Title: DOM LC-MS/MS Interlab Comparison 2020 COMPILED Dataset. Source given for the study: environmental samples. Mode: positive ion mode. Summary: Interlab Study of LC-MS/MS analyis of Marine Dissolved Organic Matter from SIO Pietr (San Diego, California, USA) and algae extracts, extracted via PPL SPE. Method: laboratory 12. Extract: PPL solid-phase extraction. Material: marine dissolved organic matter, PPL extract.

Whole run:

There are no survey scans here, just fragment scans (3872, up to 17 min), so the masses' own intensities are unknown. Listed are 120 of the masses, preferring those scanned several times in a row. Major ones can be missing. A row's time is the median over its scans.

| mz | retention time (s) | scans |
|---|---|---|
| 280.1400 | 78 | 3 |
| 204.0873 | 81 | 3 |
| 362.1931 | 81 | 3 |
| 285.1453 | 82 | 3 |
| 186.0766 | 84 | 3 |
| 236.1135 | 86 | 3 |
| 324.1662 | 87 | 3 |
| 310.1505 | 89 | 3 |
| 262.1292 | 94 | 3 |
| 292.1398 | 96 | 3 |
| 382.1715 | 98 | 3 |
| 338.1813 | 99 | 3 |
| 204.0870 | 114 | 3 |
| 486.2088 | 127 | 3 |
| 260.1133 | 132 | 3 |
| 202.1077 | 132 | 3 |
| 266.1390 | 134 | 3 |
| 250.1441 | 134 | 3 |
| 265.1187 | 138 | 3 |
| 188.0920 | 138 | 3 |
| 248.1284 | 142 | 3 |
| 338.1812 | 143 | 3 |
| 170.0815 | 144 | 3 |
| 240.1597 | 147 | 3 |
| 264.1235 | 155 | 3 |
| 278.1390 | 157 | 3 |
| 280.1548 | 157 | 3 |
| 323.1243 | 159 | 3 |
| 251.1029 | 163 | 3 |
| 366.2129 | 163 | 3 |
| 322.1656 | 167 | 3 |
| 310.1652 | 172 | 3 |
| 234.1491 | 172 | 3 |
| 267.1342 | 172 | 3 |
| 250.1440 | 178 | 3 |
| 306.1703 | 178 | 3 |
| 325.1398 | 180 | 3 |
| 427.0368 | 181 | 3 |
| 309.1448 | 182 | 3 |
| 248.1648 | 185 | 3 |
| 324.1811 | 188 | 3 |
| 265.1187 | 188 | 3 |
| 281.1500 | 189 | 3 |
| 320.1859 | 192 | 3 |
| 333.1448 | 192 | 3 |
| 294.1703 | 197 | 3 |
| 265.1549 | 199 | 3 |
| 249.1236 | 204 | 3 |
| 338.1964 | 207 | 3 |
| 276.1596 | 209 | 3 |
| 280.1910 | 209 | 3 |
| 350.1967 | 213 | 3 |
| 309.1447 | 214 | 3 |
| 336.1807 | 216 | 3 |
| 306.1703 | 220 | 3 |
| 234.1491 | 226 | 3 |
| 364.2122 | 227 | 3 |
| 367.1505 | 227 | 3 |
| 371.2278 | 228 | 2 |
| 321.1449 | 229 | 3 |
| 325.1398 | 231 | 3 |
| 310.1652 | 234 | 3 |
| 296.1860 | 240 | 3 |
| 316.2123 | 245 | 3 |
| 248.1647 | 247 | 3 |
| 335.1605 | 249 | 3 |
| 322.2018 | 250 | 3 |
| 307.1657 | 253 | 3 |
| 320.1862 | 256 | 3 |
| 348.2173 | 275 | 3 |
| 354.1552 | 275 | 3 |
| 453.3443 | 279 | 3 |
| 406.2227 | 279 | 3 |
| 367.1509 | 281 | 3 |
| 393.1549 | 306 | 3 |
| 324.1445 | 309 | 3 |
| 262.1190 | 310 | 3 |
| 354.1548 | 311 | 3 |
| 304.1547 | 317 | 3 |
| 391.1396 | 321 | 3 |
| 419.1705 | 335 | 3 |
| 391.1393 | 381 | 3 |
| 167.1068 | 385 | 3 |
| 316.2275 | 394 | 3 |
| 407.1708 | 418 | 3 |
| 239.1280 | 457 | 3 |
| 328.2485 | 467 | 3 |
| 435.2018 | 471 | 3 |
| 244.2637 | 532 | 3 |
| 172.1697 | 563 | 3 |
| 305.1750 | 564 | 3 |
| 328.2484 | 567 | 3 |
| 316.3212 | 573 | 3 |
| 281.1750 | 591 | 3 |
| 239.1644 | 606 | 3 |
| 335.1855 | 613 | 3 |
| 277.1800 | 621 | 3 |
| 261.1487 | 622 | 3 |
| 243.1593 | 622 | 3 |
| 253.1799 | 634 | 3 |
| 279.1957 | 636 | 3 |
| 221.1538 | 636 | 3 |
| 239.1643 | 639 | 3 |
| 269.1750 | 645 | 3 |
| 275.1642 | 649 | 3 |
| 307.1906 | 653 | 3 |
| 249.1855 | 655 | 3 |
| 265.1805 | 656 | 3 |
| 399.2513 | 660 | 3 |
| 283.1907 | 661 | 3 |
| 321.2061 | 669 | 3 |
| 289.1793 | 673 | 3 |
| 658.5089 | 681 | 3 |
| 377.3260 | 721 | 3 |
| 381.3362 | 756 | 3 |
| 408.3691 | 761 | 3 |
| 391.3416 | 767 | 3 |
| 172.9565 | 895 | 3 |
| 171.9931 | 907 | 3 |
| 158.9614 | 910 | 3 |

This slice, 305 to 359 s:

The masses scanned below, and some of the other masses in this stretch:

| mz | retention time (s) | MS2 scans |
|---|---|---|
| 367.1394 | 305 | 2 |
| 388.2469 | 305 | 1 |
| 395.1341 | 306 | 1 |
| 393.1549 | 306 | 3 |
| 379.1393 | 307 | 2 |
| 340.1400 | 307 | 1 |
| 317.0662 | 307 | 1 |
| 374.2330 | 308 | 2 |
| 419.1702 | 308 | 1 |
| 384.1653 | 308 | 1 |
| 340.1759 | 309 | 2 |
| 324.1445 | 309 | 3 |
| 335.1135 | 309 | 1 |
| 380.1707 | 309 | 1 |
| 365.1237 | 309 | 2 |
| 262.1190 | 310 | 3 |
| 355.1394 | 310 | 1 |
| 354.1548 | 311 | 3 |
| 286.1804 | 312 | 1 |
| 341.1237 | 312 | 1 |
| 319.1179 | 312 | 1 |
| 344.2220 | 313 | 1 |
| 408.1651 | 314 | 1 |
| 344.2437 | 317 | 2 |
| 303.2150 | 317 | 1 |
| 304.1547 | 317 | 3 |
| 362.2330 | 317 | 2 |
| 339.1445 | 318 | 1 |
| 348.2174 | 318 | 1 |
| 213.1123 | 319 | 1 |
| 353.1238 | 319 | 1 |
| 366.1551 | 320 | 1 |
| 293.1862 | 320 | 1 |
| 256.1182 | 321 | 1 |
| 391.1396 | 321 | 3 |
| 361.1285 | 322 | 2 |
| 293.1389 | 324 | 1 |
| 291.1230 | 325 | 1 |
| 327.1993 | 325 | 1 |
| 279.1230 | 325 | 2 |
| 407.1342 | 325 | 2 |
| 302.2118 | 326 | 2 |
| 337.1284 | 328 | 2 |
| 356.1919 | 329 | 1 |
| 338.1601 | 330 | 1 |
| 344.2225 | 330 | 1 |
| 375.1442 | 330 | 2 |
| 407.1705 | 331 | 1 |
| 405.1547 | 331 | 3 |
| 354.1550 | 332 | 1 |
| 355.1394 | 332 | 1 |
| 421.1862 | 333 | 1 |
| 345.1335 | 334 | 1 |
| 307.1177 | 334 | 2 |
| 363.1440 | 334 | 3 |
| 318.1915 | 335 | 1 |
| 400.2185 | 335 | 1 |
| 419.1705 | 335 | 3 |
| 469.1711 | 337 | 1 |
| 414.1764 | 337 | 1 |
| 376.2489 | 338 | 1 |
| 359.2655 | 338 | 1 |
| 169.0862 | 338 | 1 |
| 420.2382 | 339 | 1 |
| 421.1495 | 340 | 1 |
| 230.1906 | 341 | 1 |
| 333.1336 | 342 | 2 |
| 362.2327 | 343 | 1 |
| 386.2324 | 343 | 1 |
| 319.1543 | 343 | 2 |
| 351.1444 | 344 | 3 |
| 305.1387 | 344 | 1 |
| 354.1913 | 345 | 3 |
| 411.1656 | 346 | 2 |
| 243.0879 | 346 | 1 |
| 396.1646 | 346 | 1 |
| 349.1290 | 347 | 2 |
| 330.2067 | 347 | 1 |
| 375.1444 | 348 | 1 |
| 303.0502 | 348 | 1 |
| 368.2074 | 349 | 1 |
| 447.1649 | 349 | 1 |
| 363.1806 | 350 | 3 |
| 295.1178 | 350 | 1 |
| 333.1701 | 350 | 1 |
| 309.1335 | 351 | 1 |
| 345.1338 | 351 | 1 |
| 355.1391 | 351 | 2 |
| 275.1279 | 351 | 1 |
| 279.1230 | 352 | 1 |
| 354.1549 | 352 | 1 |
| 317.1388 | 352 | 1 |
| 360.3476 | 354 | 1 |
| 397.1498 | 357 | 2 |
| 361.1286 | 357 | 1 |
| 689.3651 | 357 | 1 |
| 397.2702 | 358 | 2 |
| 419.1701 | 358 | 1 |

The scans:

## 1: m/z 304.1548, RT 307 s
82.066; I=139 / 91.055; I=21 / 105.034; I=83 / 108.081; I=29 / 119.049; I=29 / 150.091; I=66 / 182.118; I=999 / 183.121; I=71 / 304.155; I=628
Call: [M+H]+ of Cocaine (C17H21NO4); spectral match. COC(=O)C1C(OC(=O)c2ccccc2)CC2CCC1N2C. Class: Benzene and substituted derivatives.
Peak assignments:
- 304.155 C17H22NO4+ precursor
- 182.118 C10H16NO2+ from *C1CC2CCC(C1C(=O)OC)N2C
- 150.091 C9H12NO+
- 119.049 C8H7O+
- 108.081 C7H10N+
- 105.034 C7H5O+ benzoyl
- 91.055 C7H7+
- 82.066 C5H8N+

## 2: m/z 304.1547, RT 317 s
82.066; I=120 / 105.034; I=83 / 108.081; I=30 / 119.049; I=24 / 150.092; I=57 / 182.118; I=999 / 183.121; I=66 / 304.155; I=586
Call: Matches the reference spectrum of Cocaine. Formula C17H21NO4, ion [M+H]+, structure O=C(OC1CC2CCC(C1C(=O)OC)N2C)c1ccccc1. (Benzenoids / Benzene and substituted derivatives).
Peak assignments:
- 304.155 C17H22NO4+ precursor
- 182.118 C10H16NO2+ from *C1CC2CCC(C1C(=O)OC)N2C
- 150.092 C9H12NO+
- 119.049 C8H7O+
- 108.081 C7H10N+
- 105.034 C7H5O+ benzoyl
- 82.066 C5H8N+

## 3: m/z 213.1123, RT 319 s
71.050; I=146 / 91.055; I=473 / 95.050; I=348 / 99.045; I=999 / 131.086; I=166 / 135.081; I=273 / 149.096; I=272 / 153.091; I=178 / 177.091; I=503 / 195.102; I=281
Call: Ion C11H17O4+, likely [M+H]+ of C11H16O4; structure open.
Peak assignments:
- 195.102 C11H15O3+
- 177.091 C11H13O2+
- 153.091 C9H13O2+
- 149.096 C10H13O+
- 135.081 C9H11O+
- 131.086 C10H11+
- 99.045 C5H7O2+
- 95.050 C6H7O+
- 91.055 C7H7+
- 71.050 C4H7O+
Candidates for C11H16O4 [M+H]+, with the chance of each:
- 1-(2-methyl-5-oxooxolan-2-yl)hexane-2,5-dione, CC(=O)CCC(=O)CC1(C)CCC(=O)O1: 14%
- 4-[(2-methyl-5-oxooxolan-2-yl)methyl]pent-4-enoic acid, C=C(CCC(=O)O)CC1(C)CCC(=O)O1: 4%
- none of these: 82%

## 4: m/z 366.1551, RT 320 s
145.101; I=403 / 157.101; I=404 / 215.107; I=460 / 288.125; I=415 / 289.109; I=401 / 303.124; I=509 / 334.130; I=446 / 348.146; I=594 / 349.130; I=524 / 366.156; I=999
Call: Ion formula C18H24NO7+; adduct and structure open.
Peak assignments:
- 366.156 C18H24NO7+ precursor
- 349.130 C18H21O7+
- 348.146 C18H22NO6+
- 334.130 C17H20NO6+
- 303.124 C17H19O5+
- 289.109 C16H17O5+
- 288.125 C16H18NO4+
- 215.107 C14H15O2+
- 157.101 C12H13+
- 145.101 C11H13+

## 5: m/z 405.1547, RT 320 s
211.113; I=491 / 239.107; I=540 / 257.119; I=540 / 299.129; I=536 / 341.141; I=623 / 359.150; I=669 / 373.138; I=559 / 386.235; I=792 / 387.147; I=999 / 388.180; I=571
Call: Ion C21H25O8+, likely [M+H]+ of C21H24O8; structure open.
Peak assignments:
- 387.147 C21H23O7+
- 359.150 C20H23O6+
- 341.141 C20H21O5+
- 299.129 C18H19O4+
- 257.119 C16H17O3+
- 239.107 C16H15O2+
- 211.113 C15H15O+

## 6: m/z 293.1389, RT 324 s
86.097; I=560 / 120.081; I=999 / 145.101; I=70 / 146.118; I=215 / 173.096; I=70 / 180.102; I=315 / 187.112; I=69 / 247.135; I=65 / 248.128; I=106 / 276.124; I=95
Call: By mass alone: 145.101 C11H13+, 120.081 C8H10N+, 86.097 C5H12N+. Possible markers: 120.081 (phenylalanine immonium), 86.097 (leucine or isoleucine immonium).

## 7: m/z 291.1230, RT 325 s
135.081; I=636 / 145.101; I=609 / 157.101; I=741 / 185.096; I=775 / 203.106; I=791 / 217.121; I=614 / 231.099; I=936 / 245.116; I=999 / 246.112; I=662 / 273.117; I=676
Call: Ion C16H19O5+, likely [M+H]+ of C16H18O5; structure open. This scan alone may not settle the call.
Peak assignments:
- 203.106 C13H15O2+
- 185.096 C13H13O+
- 157.101 C12H13+
- 145.101 C11H13+
- 135.081 C9H11O+

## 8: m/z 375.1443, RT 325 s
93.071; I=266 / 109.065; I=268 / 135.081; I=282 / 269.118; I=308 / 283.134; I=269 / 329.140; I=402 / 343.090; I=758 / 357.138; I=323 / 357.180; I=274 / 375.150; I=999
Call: Ion C20H23O7+, likely [M+H]+ of C20H22O7; structure open.
Peak assignments:
- 329.140 C19H21O5+
- 283.134 C18H19O3+
- 269.118 C17H17O3+
- 135.081 C9H11O+
- 109.065 C7H9O+
- 93.071 C7H9+

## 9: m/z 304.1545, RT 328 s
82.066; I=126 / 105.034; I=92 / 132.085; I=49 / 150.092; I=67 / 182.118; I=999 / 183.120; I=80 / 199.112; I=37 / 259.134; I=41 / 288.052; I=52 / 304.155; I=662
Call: Ion formula C17H22NO4+; adduct and structure open. Likely class: Benzene and substituted derivatives.
Peak assignments:
- 304.155 C17H22NO4+ precursor
- 259.134 C16H19O3+
- 182.118 C10H16NO2+
- 150.092 C9H12NO+
- 105.034 C7H5O+
- 82.066 C5H8N+

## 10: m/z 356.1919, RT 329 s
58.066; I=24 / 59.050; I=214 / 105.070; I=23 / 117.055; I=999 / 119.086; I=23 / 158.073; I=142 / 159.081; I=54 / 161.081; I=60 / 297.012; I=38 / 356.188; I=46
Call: Ion C14H30NO9+, likely [M+NH4]+ of C14H26O9; structure open.
Peak assignments:
- 161.081 C7H13O4+
- 159.081 C11H11O+
- 158.073 C11H10O+•
- 117.055 C5H9O3+
- 59.050 C3H7O+
Candidates for C14H26O9 [M+NH4]+, with the chance of each:
- COC(=O)COCCOCCOCCOCCOCC(=O)OC: 10%
- none of these: 90%

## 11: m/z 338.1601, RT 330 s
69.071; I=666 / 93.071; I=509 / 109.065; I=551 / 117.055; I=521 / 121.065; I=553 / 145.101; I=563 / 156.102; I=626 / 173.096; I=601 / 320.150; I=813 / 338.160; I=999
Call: Ion formula C17H24NO6+; adduct and structure open.
Peak assignments:
- 338.160 C17H24NO6+ precursor
- 320.150 C17H22NO5+
- 173.096 C12H13O+
- 156.102 C8H14NO2+
- 145.101 C11H13+
- 121.065 C8H9O+
- 117.055 C5H9O3+
- 109.065 C7H9O+
- 93.071 C7H9+
- 69.071 C5H9+

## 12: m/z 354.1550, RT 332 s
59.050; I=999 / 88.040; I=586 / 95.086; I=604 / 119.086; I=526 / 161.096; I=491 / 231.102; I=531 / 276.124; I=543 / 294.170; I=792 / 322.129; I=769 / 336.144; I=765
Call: Ion formula C17H24NO7+; adduct and structure open.
Peak assignments:
- 336.144 C17H22NO6+
- 322.129 C16H20NO6+
- 276.124 C15H18NO4+
- 231.102 C14H15O3+
- 161.096 C11H13O+
- 119.086 C9H11+
- 95.086 C7H11+
- 88.040 C3H6NO2+
- 59.050 C3H7O+

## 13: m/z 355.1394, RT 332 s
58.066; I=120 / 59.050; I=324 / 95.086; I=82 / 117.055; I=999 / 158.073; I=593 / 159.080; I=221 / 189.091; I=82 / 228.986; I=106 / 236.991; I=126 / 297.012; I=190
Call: Ion C17H23O8+, likely [M+H]+ of C17H22O8; structure open. This scan alone may not settle the call.
Peak assignments:
- 189.091 C12H13O2+
- 159.080 C11H11O+
- 158.073 C11H10O+•
- 117.055 C5H9O3+
- 95.086 C7H11+
- 59.050 C3H7O+

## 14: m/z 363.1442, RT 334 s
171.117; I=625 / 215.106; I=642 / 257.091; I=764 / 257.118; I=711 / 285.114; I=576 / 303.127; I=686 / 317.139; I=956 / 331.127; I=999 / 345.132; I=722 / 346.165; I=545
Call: Ion C19H23O7+, likely [M+H]+ of C19H22O7; structure open.
Peak assignments:
- 317.139 C18H21O5+
- 285.114 C17H17O4+
- 257.118 C16H17O3+
- 171.117 C13H15+
Candidates for C19H22O7 [M+H]+, with the chance of each:
- Nagilactone C, CC(C)c1oc(=O)cc2c1C(O)C1OC(=O)C3(C)C(O)C4OC4C2(C)C13: 13%
- none of these: 87%

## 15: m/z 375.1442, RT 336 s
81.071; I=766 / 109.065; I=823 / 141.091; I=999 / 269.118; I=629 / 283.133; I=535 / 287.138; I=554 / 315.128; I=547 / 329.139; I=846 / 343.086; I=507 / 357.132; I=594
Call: Ion C20H23O7+, likely [M+H]+ of C20H22O7; structure open.
Peak assignments:
- 329.139 C19H21O5+
- 283.133 C18H19O3+
- 269.118 C17H17O3+
- 141.091 C8H13O2+
- 109.065 C7H9O+
- 81.071 C6H9+

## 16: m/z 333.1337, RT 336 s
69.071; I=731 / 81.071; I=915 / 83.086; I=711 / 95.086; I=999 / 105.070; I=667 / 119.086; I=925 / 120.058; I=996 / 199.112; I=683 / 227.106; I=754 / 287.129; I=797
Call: Ion formula C18H21O6+; adduct and structure open.
Peak assignments:
- 287.129 C17H19O4+
- 199.112 C14H15O+
- 120.058 C8H8O+•
- 119.086 C9H11+
- 105.070 C8H9+
- 95.086 C7H11+
- 83.086 C6H11+
- 81.071 C6H9+
- 69.071 C5H9+

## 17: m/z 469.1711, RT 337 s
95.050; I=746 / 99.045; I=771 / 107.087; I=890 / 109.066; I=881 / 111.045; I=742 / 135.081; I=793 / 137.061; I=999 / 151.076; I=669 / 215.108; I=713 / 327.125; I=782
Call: Ion C22H29O11+, likely [M+H]+ of C22H28O11; structure open.
Peak assignments:
- 327.125 C19H19O5+
- 215.108 C14H15O2+
- 151.076 C9H11O2+
- 137.061 C8H9O2+
- 135.081 C9H11O+
- 111.045 C6H7O2+
- 109.066 C7H9O+
- 107.087 C8H11+
- 99.045 C5H7O2+
- 95.050 C6H7O+

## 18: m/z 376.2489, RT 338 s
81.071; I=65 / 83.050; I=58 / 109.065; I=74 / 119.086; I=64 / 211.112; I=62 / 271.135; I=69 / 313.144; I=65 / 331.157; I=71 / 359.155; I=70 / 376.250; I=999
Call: Ion formula C22H34NO4+; adduct and structure open.
Peak assignments:
- 376.250 C22H34NO4+ precursor
- 119.086 C9H11+
- 109.065 C7H9O+
- 83.050 C5H7O+
- 81.071 C6H9+

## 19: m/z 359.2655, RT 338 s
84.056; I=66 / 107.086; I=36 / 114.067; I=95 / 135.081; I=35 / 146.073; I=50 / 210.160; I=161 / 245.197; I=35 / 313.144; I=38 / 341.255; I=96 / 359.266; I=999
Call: Tentative composition C17H35N4O4+.
Peak assignments:
- 359.266 C17H35N4O4+ precursor
- 341.255 C17H33N4O3+
- 245.197 C11H25N4O2+
- 210.160 C11H20N3O+
- 146.073 C8H8N3+
- 135.081 C9H11O+
- 114.067 C4H8N3O+
- 107.086 C8H11+
- 84.056 C3H6N3+

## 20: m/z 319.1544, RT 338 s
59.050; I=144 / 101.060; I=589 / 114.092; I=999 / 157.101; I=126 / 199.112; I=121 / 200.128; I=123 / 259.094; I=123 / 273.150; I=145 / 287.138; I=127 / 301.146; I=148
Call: Precursor loses H2O to 301.146, CH2O2 to 273.150, C6H10O5 to 157.101. By mass alone: 157.101 C12H13+, 101.060 C5H9O2+, 59.050 C3H7O+.

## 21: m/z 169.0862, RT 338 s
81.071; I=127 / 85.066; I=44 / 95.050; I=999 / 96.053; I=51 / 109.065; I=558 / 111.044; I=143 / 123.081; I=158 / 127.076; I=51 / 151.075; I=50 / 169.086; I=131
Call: Ion formula C9H13O3+; adduct and structure open.
Peak assignments:
- 169.086 C9H13O3+ precursor
- 151.075 C9H11O2+
- 127.076 C7H11O2+
- 111.044 C6H7O2+
- 109.065 C7H9O+
- 95.050 C6H7O+
- 85.066 C5H9O+
- 81.071 C6H9+

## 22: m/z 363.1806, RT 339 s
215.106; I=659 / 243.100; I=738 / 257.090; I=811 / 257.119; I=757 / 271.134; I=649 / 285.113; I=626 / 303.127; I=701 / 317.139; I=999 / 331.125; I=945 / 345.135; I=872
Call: Ion C20H27O6+, likely [M+H]+ of C20H26O6; structure open.
Peak assignments:
- 317.139 C18H21O5+
- 285.113 C17H17O4+
- 271.134 C17H19O3+
- 257.119 C16H17O3+

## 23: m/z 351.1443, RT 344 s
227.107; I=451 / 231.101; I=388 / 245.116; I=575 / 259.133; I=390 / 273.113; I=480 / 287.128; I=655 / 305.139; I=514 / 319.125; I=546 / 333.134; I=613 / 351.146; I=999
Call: Ion formula C18H23O7+; adduct and structure open.
Peak assignments:
- 351.146 C18H23O7+ precursor
- 333.134 C18H21O6+
- 305.139 C17H21O5+
- 287.128 C17H19O4+
- 273.113 C16H17O4+
- 259.133 C16H19O3+
- 231.101 C14H15O3+
- 227.107 C15H15O2+

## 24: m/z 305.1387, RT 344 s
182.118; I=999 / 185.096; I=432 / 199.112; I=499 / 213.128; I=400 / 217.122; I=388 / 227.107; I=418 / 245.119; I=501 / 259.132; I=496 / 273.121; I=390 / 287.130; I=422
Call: Precursor loses H2O to 287.130, C2H4O2 to 245.119.

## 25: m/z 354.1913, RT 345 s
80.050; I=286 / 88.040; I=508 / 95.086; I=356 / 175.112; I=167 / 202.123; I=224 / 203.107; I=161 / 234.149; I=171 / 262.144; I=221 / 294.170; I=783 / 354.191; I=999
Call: Ion C18H28NO6+, likely [M+H]+ of C18H27NO6; structure open.
Peak assignments:
- 354.191 C18H28NO6+ precursor
- 294.170 C16H24NO4+
- 262.144 C15H20NO3+
- 234.149 C14H20NO2+
- 203.107 C13H15O2+
- 202.123 C13H16NO+
- 175.112 C12H15O+
- 95.086 C7H11+
- 88.040 C3H6NO2+
- 80.050 C5H6N+
Candidates for C18H27NO6 [M+H]+, with the chance of each:
- COC(=O)CC1C(C(C)=CC=CC(C)C(=O)OC)CNC1C(=O)OC (in silico): 14%
- none of these: 86%

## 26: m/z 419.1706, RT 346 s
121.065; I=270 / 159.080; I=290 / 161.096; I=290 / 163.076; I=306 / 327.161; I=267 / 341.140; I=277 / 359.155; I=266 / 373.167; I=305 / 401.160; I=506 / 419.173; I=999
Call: Ion formula C22H27O8+; adduct and structure open.
Peak assignments:
- 419.173 C22H27O8+ precursor
- 401.160 C22H25O7+
- 373.167 C21H25O6+
- 341.140 C20H21O5+
- 327.161 C20H23O4+
- 163.076 C10H11O2+
- 161.096 C11H13O+
- 159.080 C11H11O+
- 121.065 C8H9O+

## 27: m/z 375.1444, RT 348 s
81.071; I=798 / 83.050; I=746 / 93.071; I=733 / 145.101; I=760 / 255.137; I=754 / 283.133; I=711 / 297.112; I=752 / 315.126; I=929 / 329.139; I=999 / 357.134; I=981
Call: Ion C20H23O7+, likely [M+H]+ of C20H22O7; structure open.
Peak assignments:
- 357.134 C20H21O6+
- 329.139 C19H21O5+
- 315.126 C18H19O5+
- 297.112 C18H17O4+
- 283.133 C18H19O3+
- 145.101 C11H13+
- 93.071 C7H9+
- 83.050 C5H7O+
- 81.071 C6H9+

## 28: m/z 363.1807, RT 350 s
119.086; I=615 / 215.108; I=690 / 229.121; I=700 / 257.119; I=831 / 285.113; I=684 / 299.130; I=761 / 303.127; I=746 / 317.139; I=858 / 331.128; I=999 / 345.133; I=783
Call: Ion C20H27O6+, likely [M+H]+ of C20H26O6; structure open.
Peak assignments:
- 317.139 C18H21O5+
- 299.130 C18H19O4+
- 285.113 C17H17O4+
- 257.119 C16H17O3+
- 215.108 C14H15O2+
- 119.086 C9H11+

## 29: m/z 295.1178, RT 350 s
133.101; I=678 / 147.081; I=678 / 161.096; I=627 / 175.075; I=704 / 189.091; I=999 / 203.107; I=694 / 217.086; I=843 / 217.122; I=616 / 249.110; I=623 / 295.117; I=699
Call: Ion C15H19O6+, likely [M+H]+ of C15H18O6; structure open.
Peak assignments:
- 295.117 C15H19O6+ precursor
- 217.086 C13H13O3+
- 203.107 C13H15O2+
- 189.091 C12H13O2+
- 175.075 C11H11O2+
- 161.096 C11H13O+
- 147.081 C10H11O+

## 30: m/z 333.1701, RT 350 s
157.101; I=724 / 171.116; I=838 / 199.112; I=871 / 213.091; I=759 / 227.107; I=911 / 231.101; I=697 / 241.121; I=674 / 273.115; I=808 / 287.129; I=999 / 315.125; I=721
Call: Ion C19H25O5+, likely [M+H]+ of C19H24O5; structure open.
Peak assignments:
- 287.129 C17H19O4+
- 273.115 C16H17O4+
- 227.107 C15H15O2+
- 213.091 C14H13O2+
- 199.112 C14H15O+
- 157.101 C12H13+

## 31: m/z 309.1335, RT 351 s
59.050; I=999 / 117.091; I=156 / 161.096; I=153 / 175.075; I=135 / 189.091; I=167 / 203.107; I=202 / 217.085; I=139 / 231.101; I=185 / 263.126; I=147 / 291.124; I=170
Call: Ion C16H21O6+, likely [M+H]+ of C16H20O6; structure open.
Peak assignments:
- 291.124 C16H19O5+
- 231.101 C14H15O3+
- 203.107 C13H15O2+
- 189.091 C12H13O2+
- 175.075 C11H11O2+
- 161.096 C11H13O+
- 117.091 C6H13O2+
- 59.050 C3H7O+

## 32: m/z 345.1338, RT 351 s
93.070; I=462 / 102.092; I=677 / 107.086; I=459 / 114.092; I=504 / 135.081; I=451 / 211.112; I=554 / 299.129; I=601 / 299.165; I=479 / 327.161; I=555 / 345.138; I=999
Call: Tentative composition C19H21O6+.
Peak assignments:
- 345.138 C19H21O6+ precursor
- 299.129 C18H19O4+
- 211.112 C15H15O+
- 135.081 C9H11O+
- 107.086 C8H11+
- 93.070 C7H9+

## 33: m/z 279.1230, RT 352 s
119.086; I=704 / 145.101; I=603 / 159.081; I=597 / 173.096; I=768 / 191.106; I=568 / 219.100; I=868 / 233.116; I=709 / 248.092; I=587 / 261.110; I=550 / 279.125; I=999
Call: Ion C15H19O5+, likely [M+H]+ of C15H18O5; structure open.
Peak assignments:
- 279.125 C15H19O5+ precursor
- 191.106 C12H15O2+
- 173.096 C12H13O+
- 159.081 C11H11O+
- 145.101 C11H13+
- 119.086 C9H11+

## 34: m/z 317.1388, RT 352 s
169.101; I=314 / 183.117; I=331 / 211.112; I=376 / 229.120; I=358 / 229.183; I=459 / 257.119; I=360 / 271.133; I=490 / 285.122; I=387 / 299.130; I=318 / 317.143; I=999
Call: Ion C18H21O5+, likely [M+H]+ of C18H20O5; structure open.
Peak assignments:
- 317.143 C18H21O5+ precursor
- 299.130 C18H19O4+
- 271.133 C17H19O3+
- 257.119 C16H17O3+
- 211.112 C15H15O+
- 183.117 C14H15+
- 169.101 C13H13+

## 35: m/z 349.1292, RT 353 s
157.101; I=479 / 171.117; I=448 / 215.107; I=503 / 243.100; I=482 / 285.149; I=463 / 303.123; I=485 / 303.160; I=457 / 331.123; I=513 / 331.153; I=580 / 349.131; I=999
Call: Ion C18H21O7+, likely [M+H]+ of C18H20O7; structure open.
Peak assignments:
- 349.131 C18H21O7+ precursor
- 303.123 C17H19O5+
- 215.107 C14H15O2+
- 171.117 C13H15+
- 157.101 C12H13+

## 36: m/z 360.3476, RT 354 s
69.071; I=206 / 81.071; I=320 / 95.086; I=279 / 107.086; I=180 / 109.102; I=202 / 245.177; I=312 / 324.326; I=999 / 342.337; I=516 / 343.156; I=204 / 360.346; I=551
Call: Ion C21H46NO3+, likely [M+H]+ of C21H45NO3; structure open.
Peak assignments:
- 360.346 C21H46NO3+ precursor
- 342.337 C21H44NO2+
- 324.326 C21H42NO+
- 109.102 C8H13+
- 107.086 C8H11+
- 95.086 C7H11+
- 81.071 C6H9+
- 69.071 C5H9+

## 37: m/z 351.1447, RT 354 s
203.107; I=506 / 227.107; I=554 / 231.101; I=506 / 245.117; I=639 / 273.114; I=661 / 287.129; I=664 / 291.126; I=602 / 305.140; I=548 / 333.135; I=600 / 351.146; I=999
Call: Ion C18H23O7+, likely [M+H]+ of C18H22O7; structure open. This scan alone may not settle the call.
Peak assignments:
- 351.146 C18H23O7+ precursor
- 333.135 C18H21O6+
- 305.140 C17H21O5+
- 287.129 C17H19O4+
- 273.114 C16H17O4+
- 245.117 C15H17O3+
- 227.107 C15H15O2+
- 203.107 C13H15O2+

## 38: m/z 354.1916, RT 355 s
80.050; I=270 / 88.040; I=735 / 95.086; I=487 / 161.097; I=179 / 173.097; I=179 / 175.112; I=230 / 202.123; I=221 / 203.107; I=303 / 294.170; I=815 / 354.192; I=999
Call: Ion C18H28NO6+, likely [M+H]+ of C18H27NO6; structure open.
Peak assignments:
- 354.192 C18H28NO6+ precursor
- 294.170 C16H24NO4+
- 203.107 C13H15O2+
- 202.123 C13H16NO+
- 175.112 C12H15O+
- 173.097 C12H13O+
- 161.097 C11H13O+
- 95.086 C7H11+
- 88.040 C3H6NO2+
- 80.050 C5H6N+

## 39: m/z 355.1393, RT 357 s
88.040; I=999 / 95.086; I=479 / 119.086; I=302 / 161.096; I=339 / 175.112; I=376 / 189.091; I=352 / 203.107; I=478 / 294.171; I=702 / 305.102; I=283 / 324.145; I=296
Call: Ion C17H23O8+, likely [M+H]+ of C17H22O8; structure open.
Peak assignments:
- 305.102 C16H17O6+
- 203.107 C13H15O2+
- 189.091 C12H13O2+
- 175.112 C12H15O+
- 161.096 C11H13O+
- 119.086 C9H11+
- 95.086 C7H11+

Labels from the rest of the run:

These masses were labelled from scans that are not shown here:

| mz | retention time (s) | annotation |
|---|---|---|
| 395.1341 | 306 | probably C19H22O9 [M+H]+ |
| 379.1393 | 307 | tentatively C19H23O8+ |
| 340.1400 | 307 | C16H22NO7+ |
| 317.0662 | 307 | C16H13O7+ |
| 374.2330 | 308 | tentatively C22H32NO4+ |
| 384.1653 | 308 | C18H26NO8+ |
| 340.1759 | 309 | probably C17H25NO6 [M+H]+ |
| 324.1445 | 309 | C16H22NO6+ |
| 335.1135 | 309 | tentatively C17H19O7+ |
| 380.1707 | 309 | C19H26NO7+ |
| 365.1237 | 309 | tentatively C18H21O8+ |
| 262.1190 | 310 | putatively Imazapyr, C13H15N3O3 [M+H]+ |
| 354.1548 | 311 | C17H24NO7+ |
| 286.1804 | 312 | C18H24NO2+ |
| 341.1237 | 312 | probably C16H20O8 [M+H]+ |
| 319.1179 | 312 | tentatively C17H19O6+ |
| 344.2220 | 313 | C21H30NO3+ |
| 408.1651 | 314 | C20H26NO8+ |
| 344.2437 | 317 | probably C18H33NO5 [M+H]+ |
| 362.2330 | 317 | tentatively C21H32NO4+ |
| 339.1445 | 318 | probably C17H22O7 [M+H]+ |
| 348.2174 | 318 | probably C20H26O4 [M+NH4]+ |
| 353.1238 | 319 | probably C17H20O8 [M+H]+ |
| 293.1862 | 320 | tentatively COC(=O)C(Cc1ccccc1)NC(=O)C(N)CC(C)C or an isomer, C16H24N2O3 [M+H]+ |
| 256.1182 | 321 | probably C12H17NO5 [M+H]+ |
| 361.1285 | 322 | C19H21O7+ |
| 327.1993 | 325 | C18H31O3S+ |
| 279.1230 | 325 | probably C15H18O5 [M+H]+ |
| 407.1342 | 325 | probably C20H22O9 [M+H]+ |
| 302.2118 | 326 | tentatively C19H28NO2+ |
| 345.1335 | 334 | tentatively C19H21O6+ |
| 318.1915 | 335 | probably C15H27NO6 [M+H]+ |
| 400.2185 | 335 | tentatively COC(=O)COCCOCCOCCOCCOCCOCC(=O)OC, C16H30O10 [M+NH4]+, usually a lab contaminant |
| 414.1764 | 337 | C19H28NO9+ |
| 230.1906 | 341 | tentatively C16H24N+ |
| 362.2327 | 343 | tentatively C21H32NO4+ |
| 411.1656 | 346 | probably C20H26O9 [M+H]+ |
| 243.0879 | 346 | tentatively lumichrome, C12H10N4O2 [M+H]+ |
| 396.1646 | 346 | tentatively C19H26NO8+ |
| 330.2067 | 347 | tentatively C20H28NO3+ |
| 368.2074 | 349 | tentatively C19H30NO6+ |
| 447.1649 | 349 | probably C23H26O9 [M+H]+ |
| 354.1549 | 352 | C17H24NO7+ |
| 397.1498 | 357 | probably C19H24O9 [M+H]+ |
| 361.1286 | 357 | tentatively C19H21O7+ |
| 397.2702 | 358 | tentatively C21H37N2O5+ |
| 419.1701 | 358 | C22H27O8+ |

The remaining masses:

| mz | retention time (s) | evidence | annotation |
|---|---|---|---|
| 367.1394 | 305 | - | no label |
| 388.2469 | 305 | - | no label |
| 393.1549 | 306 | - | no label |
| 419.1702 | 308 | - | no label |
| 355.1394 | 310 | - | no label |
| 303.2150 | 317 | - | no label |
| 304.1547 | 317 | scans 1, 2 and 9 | putatively Cocaine, C17H21NO4 [M+H]+ |
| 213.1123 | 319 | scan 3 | probably C11H16O4 [M+H]+ |
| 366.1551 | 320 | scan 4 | C18H24NO7+ |
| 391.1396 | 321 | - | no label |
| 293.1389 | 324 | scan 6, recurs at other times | no label (perhaps background, or a peak's tail) |
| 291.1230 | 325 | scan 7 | probably C16H18O5 [M+H]+ |
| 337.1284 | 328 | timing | probably [M+H-H2O]+ of the molecule that gives 355.1394 (C17H22O8) |
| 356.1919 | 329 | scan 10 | probably C14H26O9 [M+NH4]+ |
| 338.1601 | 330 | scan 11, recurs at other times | C17H24NO6+ (perhaps background, or a peak's tail) |
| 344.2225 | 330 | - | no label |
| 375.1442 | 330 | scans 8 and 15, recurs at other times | probably C20H22O7 [M+H]+ (perhaps background, or a peak's tail) |
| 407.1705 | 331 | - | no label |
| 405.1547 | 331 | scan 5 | probably C21H24O8 [M+H]+ |
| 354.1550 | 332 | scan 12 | C17H24NO7+ |
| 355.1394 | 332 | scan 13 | probably C17H22O8 [M+H]+ |
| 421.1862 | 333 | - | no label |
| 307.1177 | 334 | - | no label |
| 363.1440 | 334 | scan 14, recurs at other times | probably C19H22O7 [M+H]+ (perhaps background, or a peak's tail) |
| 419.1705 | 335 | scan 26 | C22H27O8+ |
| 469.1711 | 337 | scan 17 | probably C22H28O11 [M+H]+ |
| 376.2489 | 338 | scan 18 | C22H34NO4+ |
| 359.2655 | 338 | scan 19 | tentatively C17H35N4O4+ |
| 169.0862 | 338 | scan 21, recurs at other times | C9H13O3+ (perhaps background, or a peak's tail) |
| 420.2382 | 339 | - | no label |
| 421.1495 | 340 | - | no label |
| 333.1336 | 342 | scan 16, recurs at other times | C18H21O6+ (perhaps background, or a peak's tail) |
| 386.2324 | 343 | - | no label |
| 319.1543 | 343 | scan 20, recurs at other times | no label (perhaps background, or a peak's tail) |
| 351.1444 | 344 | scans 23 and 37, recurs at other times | probably C18H22O7 [M+H]+ (perhaps background, or a peak's tail) |
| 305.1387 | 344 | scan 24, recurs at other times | no label (perhaps background, or a peak's tail) |
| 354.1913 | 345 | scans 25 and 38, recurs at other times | probably C18H27NO6 [M+H]+ (perhaps background, or a peak's tail) |
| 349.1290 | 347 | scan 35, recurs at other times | probably C18H20O7 [M+H]+ (perhaps background, or a peak's tail) |
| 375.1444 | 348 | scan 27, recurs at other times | probably C20H22O7 [M+H]+ (perhaps background, or a peak's tail) |
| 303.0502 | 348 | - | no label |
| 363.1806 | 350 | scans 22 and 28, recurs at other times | probably C20H26O6 [M+H]+ (perhaps background, or a peak's tail) |
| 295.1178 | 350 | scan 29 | probably C15H18O6 [M+H]+ |
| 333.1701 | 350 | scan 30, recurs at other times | probably C19H24O5 [M+H]+ (perhaps background, or a peak's tail) |
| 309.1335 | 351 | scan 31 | probably C16H20O6 [M+H]+ |
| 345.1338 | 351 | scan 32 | tentatively C19H21O6+ |
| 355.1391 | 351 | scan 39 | probably C17H22O8 [M+H]+ |
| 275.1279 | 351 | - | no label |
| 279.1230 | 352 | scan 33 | probably C15H18O5 [M+H]+ |
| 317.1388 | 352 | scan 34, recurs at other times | probably C18H20O5 [M+H]+ (perhaps background, or a peak's tail) |
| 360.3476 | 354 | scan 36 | probably C21H45NO3 [M+H]+ |
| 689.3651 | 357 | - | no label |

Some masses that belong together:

- At 332 s, 2 masses probably come from one molecule, C17H22O8: 355.1394 [M+H]+ and 337.1284 [M+H-H2O]+.